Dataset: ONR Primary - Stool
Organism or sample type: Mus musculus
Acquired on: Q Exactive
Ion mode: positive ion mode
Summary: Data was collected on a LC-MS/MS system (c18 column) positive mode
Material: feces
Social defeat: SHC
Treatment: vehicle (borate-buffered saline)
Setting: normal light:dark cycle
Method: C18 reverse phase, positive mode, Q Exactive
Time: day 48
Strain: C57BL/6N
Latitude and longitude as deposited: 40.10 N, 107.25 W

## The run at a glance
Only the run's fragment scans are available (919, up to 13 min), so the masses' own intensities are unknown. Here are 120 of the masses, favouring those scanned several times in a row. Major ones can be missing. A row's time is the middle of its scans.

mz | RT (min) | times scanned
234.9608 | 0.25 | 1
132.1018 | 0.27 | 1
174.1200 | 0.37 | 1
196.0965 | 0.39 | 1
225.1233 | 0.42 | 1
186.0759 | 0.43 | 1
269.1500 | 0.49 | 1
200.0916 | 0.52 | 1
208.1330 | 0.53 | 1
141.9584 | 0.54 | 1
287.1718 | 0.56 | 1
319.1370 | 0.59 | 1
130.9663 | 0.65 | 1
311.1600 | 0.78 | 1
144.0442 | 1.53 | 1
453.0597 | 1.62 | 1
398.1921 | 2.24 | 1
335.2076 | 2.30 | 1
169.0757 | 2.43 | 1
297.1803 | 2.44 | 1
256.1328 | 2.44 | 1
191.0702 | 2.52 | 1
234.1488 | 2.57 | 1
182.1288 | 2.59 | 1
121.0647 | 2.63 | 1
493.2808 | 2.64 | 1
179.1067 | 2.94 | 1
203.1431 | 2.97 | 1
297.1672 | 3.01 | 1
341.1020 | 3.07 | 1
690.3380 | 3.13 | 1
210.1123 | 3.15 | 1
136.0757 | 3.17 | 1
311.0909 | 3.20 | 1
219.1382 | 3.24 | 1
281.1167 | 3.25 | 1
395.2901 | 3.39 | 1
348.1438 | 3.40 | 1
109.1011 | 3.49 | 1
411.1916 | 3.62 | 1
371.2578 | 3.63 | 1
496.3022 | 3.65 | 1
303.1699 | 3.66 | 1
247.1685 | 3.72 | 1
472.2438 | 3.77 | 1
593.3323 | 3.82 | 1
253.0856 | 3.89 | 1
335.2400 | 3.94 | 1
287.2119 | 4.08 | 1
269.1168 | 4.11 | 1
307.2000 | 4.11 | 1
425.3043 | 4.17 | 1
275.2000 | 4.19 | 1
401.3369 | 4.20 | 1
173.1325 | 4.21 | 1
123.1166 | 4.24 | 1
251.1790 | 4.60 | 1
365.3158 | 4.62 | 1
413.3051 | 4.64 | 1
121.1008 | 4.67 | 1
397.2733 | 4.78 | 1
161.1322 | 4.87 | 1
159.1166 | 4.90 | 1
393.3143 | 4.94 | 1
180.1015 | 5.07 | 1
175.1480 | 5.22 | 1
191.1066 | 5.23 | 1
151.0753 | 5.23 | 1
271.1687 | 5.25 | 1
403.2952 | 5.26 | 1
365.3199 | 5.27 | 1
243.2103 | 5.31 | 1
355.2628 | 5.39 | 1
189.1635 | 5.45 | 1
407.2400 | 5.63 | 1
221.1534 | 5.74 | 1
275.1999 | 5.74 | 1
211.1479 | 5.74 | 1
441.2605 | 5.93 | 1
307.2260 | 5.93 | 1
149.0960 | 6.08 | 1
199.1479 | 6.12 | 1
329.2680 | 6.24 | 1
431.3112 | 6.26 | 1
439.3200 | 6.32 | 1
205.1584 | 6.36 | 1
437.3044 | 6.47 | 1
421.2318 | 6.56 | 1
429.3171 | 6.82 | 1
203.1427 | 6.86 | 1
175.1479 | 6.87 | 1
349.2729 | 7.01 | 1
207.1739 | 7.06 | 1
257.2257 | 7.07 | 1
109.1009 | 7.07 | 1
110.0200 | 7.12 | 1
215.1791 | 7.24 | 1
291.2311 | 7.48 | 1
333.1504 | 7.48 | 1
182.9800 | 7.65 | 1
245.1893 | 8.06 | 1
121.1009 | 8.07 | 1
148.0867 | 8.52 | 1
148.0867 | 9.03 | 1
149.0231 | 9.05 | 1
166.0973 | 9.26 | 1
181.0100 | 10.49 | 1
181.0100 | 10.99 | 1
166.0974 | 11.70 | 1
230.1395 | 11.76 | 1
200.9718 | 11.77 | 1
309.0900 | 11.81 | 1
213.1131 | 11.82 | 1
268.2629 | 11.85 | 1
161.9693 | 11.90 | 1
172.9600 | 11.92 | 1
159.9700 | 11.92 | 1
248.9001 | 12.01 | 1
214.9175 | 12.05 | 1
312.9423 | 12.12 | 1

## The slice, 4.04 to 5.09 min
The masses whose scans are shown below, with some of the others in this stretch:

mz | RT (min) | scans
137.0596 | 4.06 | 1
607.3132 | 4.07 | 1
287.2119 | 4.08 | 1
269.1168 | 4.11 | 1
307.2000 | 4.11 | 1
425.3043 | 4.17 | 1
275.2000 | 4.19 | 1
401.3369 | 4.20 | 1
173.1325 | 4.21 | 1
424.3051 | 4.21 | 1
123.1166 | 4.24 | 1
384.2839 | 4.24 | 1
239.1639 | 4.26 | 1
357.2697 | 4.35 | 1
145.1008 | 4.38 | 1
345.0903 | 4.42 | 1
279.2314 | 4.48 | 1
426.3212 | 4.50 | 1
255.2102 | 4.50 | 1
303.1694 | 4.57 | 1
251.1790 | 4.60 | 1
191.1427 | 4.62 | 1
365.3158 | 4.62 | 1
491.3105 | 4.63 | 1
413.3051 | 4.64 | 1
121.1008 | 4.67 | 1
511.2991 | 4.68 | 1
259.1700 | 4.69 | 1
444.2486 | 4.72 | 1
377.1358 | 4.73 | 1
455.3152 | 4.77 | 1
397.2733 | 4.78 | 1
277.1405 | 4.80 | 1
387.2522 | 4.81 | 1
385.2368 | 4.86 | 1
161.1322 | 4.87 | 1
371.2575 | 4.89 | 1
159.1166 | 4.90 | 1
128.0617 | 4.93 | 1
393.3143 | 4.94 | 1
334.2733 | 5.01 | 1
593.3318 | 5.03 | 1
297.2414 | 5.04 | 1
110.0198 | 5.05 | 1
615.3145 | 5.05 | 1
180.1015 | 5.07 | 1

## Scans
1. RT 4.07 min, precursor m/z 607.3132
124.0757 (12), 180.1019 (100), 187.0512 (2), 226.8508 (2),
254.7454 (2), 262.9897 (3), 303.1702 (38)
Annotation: Composition C33H43N4O7+; not identified further. Estimated probability 0.90. Likely class: Tetrapyrroles and derivatives.
Peak assignments: 303.1702 = C17H23N2O3+; 180.1019 = C10H14NO2+; 124.0757 = C7H10NO+

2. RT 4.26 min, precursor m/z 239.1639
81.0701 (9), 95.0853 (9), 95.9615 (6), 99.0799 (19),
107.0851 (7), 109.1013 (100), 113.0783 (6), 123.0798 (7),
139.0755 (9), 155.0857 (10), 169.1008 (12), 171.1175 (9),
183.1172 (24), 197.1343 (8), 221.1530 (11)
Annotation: Composition C14H23O3+; not identified further. Estimated probability 1.00.
Peak assignments: 221.1530 = C14H21O2+ loss of H2O; 171.1175 = C13H15+; 169.1008 = C13H13+; 155.0857 = C12H11+; 139.0755 = C8H11O2+ loss of C6H12O; 123.0798 = C8H11O+ loss of C6H12O2; 109.1013 = C8H13+ loss of C6H10O3; 107.0851 = C8H11+ loss of C6H12O3; 99.0799 = C6H11O+ loss of C8H12O2; 95.0853 = C7H11+ loss of C7H12O3; 81.0701 = C6H9+ loss of C8H14O3

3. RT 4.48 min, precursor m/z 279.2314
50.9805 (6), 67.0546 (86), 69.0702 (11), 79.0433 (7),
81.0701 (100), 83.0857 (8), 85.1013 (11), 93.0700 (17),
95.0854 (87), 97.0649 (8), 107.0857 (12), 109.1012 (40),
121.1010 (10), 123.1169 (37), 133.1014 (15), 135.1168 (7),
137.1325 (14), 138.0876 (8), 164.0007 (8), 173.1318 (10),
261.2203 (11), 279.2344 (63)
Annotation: [M+H]+ of FA 18:3, C18H30O2; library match, given at the level the spectrum supports. (fatty acid).
Peak assignments: 279.2344 = precursor; 137.1325 = C10H17+ loss of C8H14O2; 123.1169 = C9H15+ loss of C9H16O2; 121.1010 = C9H13+ loss of C9H18O2; 109.1012 = C8H13+ loss of C10H18O2; 95.0854 = C7H11+ loss of C11H20O2; 93.0700 = C7H9+ loss of C11H22O2; 81.0701 = C6H9+ loss of C12H22O2; 69.0702 = C5H9+; 67.0546 = C5H7+

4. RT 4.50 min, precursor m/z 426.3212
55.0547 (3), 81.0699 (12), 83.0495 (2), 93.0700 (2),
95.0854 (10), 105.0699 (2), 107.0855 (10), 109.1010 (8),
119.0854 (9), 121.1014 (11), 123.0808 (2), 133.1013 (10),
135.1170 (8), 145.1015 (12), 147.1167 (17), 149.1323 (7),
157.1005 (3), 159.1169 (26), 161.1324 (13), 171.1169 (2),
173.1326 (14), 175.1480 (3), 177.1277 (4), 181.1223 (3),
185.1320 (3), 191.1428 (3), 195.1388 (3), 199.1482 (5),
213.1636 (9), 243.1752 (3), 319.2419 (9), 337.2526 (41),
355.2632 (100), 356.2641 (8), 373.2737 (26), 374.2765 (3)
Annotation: Likely Muricholic acid, CC(CCC(=O)O)C1CCC2C3C(O)C(O)C4CC(O)CCC4(C)C3CCC12C (C24H40O5, [M+NH4]+). Estimated probability 0.73. Likely class: Steroids and steroid derivatives.
Chance of each structure for C24H40O5 [M+NH4]+: Muricholic acid, CC(CCC(=O)O)C1CCC2C3C(O)C(O)C4CC(O)CCC4(C)C3CCC12C, p=0.73; CC(CCC(=O)O)C1CCC2C3C(O)CC4CC(O)CCC4(C)C3C(O)CC12C, p=0.05; other, p=0.22
Peak assignments: 373.2737 = C24H37O3+ loss of 2 H2O + NH3; 355.2632 = C24H35O2+; 337.2526 = C24H33O+; 213.1636 = C16H21+; 199.1482 = C15H19+; 173.1326 = C13H17+; 161.1324 = C12H17+; 159.1169 = C12H15+; 149.1323 = C11H17+; 147.1167 = C11H15+; 145.1015 = C11H13+; 135.1170 = C10H15+; 133.1013 = C10H13+; 121.1014 = C9H13+; 119.0854 = C9H11+; 109.1010 = C8H13+; 107.0855 = C8H11+; 95.0854 = C7H11+; 81.0699 = C6H9+

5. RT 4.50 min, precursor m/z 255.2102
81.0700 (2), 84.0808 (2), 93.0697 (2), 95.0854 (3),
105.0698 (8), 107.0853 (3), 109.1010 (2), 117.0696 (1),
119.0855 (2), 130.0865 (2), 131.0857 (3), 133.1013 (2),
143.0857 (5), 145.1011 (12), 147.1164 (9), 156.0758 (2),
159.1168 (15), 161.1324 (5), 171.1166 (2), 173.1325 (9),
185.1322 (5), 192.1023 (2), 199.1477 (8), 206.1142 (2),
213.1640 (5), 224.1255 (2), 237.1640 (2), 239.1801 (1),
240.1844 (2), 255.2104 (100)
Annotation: Losses from the precursor: C3H6 to 213.1640, C4H8 to 199.1477. By mass alone: 173.1325 C13H17+, 171.1166 C13H15+, 161.1324 C12H17+, 159.1168 C12H15+, 147.1164 C11H15+, 145.1011 C11H13+, 143.0857 C11H11+, 133.1013 C10H13+, 131.0857 C10H11+, 119.0855 C9H11+, 117.0696 C9H9+, 109.1010 C8H13+, 107.0853 C8H11+, 105.0698 C8H9+, 95.0854 C7H11+, 93.0697 C7H9+, 81.0700 C6H9+.

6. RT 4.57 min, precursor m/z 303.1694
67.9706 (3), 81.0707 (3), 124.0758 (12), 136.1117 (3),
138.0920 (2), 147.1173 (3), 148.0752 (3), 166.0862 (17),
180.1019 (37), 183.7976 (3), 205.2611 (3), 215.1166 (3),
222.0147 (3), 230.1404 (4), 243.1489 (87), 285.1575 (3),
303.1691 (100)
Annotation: [M+H]+ of C17H22N2O3; a weak lead is CCC1=C(C)C(=O)NC1=Cc1[nH]c(C)c(CCC(=O)O)c1C or something close to it. Estimated probability 0.51. Likely class: Tetrapyrroles and derivatives.
Chance of each structure for C17H22N2O3 [M+H]+: CCC1=C(C)C(=O)NC1=Cc1[nH]c(C)c(CCC(=O)O)c1C, p=0.29; CCC1=C(CC)C(=Cc2[nH]cc(CCC(=O)O)c2C)NC1=O, p=0.05; CCC1=C(C)C(=O)NC1=Cc1cc(C)c(CCCC(=O)O)[nH]1, p=0.04; other, p=0.62
Peak assignments: 303.1691 = precursor; 243.1489 = C15H19N2O+ loss of C2H4O2; 180.1019 = C10H14NO2+ loss of C7H9NO; 166.0862 = C9H12NO2+ loss of C8H11NO; 124.0758 = C7H10NO+ loss of C10H13NO2

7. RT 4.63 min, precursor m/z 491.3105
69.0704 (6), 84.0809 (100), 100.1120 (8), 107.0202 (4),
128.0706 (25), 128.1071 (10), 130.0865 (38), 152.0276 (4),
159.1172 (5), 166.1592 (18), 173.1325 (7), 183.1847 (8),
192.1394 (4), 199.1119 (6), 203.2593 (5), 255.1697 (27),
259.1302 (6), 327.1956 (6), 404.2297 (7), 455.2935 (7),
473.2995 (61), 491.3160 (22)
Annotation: Best ion formula, uncertain: C27H43N2O6+. This scan alone may not settle the call. Estimated probability 0.75.
Peak assignments: 491.3160 = precursor; 473.2995 = C27H41N2O5+ loss of H2O; 327.1956 = C21H27O3+ loss of C6H16N2O3; 255.1697 = C13H23N2O3+; 199.1119 = C14H15O+; 183.1847 = C11H23N2+; 173.1325 = C13H17+; 166.1592 = C11H20N+; 159.1172 = C12H15+; 130.0865 = C6H12NO2+; 128.1071 = C7H14NO+; 128.0706 = C6H10NO2+; 100.1120 = C6H14N+; 84.0809 = C5H10N+; 69.0704 = C5H9+

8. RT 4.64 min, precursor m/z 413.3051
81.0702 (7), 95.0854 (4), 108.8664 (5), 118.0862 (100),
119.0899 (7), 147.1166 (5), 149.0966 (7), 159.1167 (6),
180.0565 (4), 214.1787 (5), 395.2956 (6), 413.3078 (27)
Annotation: Composition C27H41O3+; not identified further. This scan alone may not settle the call. Much of the strong signal is not assigned to this ion.

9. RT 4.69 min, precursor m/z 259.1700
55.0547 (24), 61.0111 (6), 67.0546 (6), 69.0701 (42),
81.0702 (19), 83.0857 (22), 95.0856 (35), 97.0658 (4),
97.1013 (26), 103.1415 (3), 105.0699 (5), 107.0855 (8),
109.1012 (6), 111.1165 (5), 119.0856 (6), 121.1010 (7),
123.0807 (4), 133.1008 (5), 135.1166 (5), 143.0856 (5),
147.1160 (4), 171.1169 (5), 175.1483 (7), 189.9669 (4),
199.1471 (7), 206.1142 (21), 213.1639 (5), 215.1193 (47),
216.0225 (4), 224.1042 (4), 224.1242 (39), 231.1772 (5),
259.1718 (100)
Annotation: By mass alone: 171.1169 C13H15+, 143.0856 C11H11+, 135.1166 C10H15+, 133.1008 C10H13+, 123.0807 C8H11O+, 121.1010 C9H13+, 119.0856 C9H11+, 111.1165 C8H15+, 109.1012 C8H13+, 107.0855 C8H11+, 105.0699 C8H9+, 97.1013 C7H13+, 95.0856 C7H11+, 83.0857 C6H11+, 81.0702 C6H9+, 69.0701 C5H9+, 67.0546 C5H7+, 55.0547 C4H7+.

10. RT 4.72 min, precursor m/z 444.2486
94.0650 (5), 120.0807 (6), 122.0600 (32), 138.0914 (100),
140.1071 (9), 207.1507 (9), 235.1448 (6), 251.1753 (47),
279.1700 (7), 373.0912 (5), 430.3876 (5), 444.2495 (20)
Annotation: Formula candidates: C24H34N3O5+, score 0.80. If right, neutral C24H33N3O5, [M+H]+. Assuming C24H34N3O5+: assigned product ions: 279.1700 C15H23N2O3+, 251.1753 C14H23N2O2+, 235.1448 C13H19N2O2+, 140.1071 C8H14NO+, 138.0914 C8H12NO+, 122.0600 C7H8NO+, 120.0807 C8H10N+, 94.0650 C6H8N+.

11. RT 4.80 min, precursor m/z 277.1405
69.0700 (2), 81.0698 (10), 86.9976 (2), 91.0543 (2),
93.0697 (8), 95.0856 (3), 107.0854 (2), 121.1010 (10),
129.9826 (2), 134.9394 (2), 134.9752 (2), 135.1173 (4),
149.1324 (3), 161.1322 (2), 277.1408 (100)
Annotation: Ion C14H22NaO4+, likely [M+Na]+ of C14H22O4; structure open. This scan alone may not settle the call. Estimated probability 0.84.
Peak assignments: 277.1408 = precursor; 161.1322 = C12H17+ loss of C2H5NaO4; 149.1324 = C11H17+ loss of C3H5NaO4; 135.1173 = C10H15+ loss of C4H7NaO4; 121.1010 = C9H13+ loss of C5H9NaO4; 107.0854 = C8H11+ loss of C6H11NaO4; 95.0856 = C7H11+ loss of C7H11NaO4; 93.0697 = C7H9+ loss of C7H13NaO4; 91.0543 = C7H7+ loss of C7H15NaO4; 81.0698 = C6H9+ loss of C8H13NaO4; 69.0700 = C5H9+

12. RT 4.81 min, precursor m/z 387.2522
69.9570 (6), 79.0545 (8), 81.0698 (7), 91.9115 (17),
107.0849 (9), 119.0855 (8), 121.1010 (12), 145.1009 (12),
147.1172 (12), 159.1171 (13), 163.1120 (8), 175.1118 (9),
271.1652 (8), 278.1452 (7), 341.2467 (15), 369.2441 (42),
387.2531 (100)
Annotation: Composition C24H35O4+; not identified further. Estimated probability 0.98. Likely class: Steroids and steroid derivatives.
Chance of each structure: CC(CCC(=O)O)C1CCC2C3C(=O)C=C4C=C(O)CCC4(C)C3CCC12C as [M+H]+, p=0.07; 6,7-diketolithocholic acid, CC(CCC(=O)O)C1CCC2C3C(=O)C(=O)C4CC(O)CCC4(C)C3CCC12C as [M+H-H2O]+, p=0.04; 7,12-Dioxochol-5-en-24-oic Acid, CC(CCC(=O)O)C1CCC2C3C(=O)C=C4CCCCC4(C)C3CC(=O)C12C as [M+H]+, p=0.04; other, p=0.85
Peak assignments: 387.2531 = precursor; 341.2467 = C23H33O2+ loss of CH2O2; 175.1118 = C12H15O+; 163.1120 = C11H15O+; 159.1171 = C12H15+; 147.1172 = C11H15+; 145.1009 = C11H13+; 121.1010 = C9H13+; 119.0855 = C9H11+; 107.0849 = C8H11+; 81.0698 = C6H9+; 79.0545 = C6H7+

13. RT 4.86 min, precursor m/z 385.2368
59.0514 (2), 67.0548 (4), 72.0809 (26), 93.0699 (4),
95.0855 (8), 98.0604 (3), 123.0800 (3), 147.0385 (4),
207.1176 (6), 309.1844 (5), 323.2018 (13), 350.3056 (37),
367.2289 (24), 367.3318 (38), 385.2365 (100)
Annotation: Composition C24H33O4+; not identified further. This scan alone may not settle the call.

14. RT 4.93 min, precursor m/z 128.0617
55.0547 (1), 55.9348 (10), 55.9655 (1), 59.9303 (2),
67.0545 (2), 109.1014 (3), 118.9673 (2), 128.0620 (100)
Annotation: Reads as inorganic or metal-containing ion. This scan alone may not settle the call. Estimated probability 0.78.

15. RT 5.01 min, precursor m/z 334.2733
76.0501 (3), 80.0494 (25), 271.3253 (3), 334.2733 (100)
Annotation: Best ion formula, uncertain: C21H36NO2+. Estimated probability 0.90.
Peak assignments: 334.2733 = precursor; 80.0494 = C5H6N+

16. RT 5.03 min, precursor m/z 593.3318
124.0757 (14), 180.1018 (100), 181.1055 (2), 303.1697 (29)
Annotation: Tentatively Urobilinogen, CCC1=C(C)C(Cc2[nH]c(Cc3[nH]c(CC4NC(=O)C(C)=C4CC)c(C)c3CCC(=O)O)c(CCC(=O)O)c2C)NC1=O (C33H44N4O6, [M+H]+). Estimated probability 0.62. Likely class: Tetrapyrroles and derivatives.
Chance of each structure for C33H44N4O6 [M+H]+: Urobilinogen, CCC1=C(C)C(Cc2[nH]c(Cc3[nH]c(CC4NC(=O)C(C)=C4CC)c(C)c3CCC(=O)O)c(CCC(=O)O)c2C)NC1=O, p=0.62; CCC1=C(C)C(Cc2[nH]c(Cc3[nH]c(CC4NC(=O)C(CC)=C4C)c(C)c3CCC(=O)O)c(CCC(=O)O)c2C)NC1=O, p=0.06; other, p=0.32
Peak assignments: 303.1697 = C17H23N2O3+; 180.1018 = C10H14NO2+; 124.0757 = C7H10NO+

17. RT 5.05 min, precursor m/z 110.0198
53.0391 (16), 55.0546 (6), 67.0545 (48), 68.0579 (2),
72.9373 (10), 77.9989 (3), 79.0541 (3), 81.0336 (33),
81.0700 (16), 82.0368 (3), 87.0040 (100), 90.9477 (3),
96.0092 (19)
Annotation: Reads as inorganic or metal-containing ion. This scan alone may not settle the call. Estimated probability 0.90.

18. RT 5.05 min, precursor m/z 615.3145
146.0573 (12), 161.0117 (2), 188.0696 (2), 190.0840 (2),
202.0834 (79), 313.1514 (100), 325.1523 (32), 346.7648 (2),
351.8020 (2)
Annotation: Comes out with scan 16, and together they fit one molecule, C33H44N4O6, as [M+H]+ there and [M+Na]+ here. Likely Urobilinogen, CCC1=C(C)C(Cc2[nH]c(Cc3[nH]c(CC4NC(=O)C(C)=C4CC)c(C)c3CCC(=O)O)c(CCC(=O)O)c2C)NC1=O (C33H44N4O6, [M+Na]+). Estimated probability 0.74. Likely class: Tetrapyrroles and derivatives.
Chance of each structure for C33H44N4O6 [M+Na]+: Urobilinogen, CCC1=C(C)C(Cc2[nH]c(Cc3[nH]c(CC4NC(=O)C(C)=C4CC)c(C)c3CCC(=O)O)c(CCC(=O)O)c2C)NC1=O, p=0.74; CCC1=C(C)C(Cc2[nH]c(Cc3[nH]c(CC4NC(=O)C(CC)=C4C)c(C)c3CCC(=O)O)c(CCC(=O)O)c2C)NC1=O, p=0.08; other, p=0.18
Peak assignments: 325.1523 = C17H22N2NaO3+; 202.0834 = C10H13NNaO2+; 146.0573 = C7H9NNaO+

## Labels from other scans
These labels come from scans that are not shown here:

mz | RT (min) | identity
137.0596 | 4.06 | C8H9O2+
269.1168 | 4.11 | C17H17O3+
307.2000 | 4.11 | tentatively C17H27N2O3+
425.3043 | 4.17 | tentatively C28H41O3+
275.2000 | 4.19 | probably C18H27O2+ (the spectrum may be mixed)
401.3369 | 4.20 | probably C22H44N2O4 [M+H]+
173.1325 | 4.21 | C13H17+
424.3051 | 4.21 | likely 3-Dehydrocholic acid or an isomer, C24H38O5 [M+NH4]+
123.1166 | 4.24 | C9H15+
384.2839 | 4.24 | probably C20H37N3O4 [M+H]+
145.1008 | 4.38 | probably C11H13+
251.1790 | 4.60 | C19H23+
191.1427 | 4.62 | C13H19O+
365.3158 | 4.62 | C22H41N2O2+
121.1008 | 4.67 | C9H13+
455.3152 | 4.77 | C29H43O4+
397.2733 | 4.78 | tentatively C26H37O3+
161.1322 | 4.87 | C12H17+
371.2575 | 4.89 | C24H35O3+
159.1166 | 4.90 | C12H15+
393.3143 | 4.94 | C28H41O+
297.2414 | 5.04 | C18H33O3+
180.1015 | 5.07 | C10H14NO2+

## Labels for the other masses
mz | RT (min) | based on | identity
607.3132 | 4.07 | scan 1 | C33H43N4O7+
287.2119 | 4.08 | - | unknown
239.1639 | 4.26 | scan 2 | C14H23O3+
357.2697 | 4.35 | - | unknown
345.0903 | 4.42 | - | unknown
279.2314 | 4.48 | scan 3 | putatively FA 18:3, C18H30O2 [M+H]+
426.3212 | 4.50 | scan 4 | likely Muricholic acid, C24H40O5 [M+NH4]+
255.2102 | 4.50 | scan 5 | unknown
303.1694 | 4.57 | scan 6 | tentatively CCC1=C(C)C(=O)NC1=Cc1[nH]c(C)c(CCC(=O)O)c1C or an isomer, C17H22N2O3 [M+H]+
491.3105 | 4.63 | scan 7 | tentatively C27H43N2O6+
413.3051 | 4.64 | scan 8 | probably C27H41O3+ (the spectrum may be mixed)
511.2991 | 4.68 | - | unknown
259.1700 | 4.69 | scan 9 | unknown
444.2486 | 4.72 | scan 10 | unknown
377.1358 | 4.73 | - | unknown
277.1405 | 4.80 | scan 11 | probably C14H22O4 [M+Na]+
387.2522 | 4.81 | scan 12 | C24H35O4+
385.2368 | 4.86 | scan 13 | probably C24H33O4+
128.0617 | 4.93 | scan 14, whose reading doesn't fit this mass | unknown
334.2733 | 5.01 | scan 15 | tentatively C21H36NO2+
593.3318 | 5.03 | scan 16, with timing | probably [M+H]+ of the molecule that gives 615.3145 (likely Urobilinogen)
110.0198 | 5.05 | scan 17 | probably an inorganic or metal-containing ion
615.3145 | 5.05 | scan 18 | likely Urobilinogen, C33H44N4O6 [M+Na]+

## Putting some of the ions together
- At 5.05 min, 2 masses probably come from one molecule, likely Urobilinogen (C33H44N4O6): 615.3145 [M+Na]+ and 593.3318 [M+H]+.